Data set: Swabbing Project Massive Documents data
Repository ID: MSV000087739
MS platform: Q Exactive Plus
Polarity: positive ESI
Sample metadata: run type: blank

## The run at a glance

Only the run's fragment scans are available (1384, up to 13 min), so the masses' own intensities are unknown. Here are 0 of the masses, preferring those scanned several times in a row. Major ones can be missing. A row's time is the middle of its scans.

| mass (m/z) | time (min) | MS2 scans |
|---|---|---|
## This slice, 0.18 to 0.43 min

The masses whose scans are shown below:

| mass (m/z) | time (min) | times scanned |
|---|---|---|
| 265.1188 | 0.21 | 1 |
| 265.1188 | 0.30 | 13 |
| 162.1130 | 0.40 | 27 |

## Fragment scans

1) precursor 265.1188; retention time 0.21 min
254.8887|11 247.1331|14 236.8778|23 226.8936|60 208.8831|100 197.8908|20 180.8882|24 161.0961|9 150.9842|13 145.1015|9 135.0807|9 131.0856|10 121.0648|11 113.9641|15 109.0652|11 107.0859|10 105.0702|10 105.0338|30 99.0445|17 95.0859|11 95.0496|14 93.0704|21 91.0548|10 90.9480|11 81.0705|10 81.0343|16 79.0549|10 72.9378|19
Ion formula C13H17N2O4+; adduct and structure open. A better scan would help confirm this. Much of the strong signal is not assigned to this ion.

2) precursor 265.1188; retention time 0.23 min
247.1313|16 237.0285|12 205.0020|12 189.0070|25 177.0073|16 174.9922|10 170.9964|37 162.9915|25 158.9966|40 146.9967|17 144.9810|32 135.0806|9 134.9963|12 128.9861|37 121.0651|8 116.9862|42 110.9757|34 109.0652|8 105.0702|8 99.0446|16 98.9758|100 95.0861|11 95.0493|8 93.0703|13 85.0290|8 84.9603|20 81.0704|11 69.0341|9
Ion formula C13H17N2O4+; adduct and structure open. A better scan would help confirm this. Much of the strong signal is not assigned to this ion.

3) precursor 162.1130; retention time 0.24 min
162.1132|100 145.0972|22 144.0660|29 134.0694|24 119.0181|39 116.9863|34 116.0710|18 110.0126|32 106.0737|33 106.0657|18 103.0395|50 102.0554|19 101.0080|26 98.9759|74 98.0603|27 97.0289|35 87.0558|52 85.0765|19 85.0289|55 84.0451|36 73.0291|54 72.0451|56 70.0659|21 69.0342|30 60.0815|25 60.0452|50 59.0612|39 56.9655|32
Tentative composition C7H16NO3+.

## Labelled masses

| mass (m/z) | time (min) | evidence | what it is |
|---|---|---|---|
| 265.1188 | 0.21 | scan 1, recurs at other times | probably C13H17N2O4+ (the spectrum may be mixed) (perhaps background, or a peak's tail) |
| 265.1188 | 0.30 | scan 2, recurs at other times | probably C13H17N2O4+ (the spectrum may be mixed) (perhaps background, or a peak's tail) |
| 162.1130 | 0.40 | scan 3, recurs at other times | tentatively C7H16NO3+ (perhaps background, or a peak's tail) |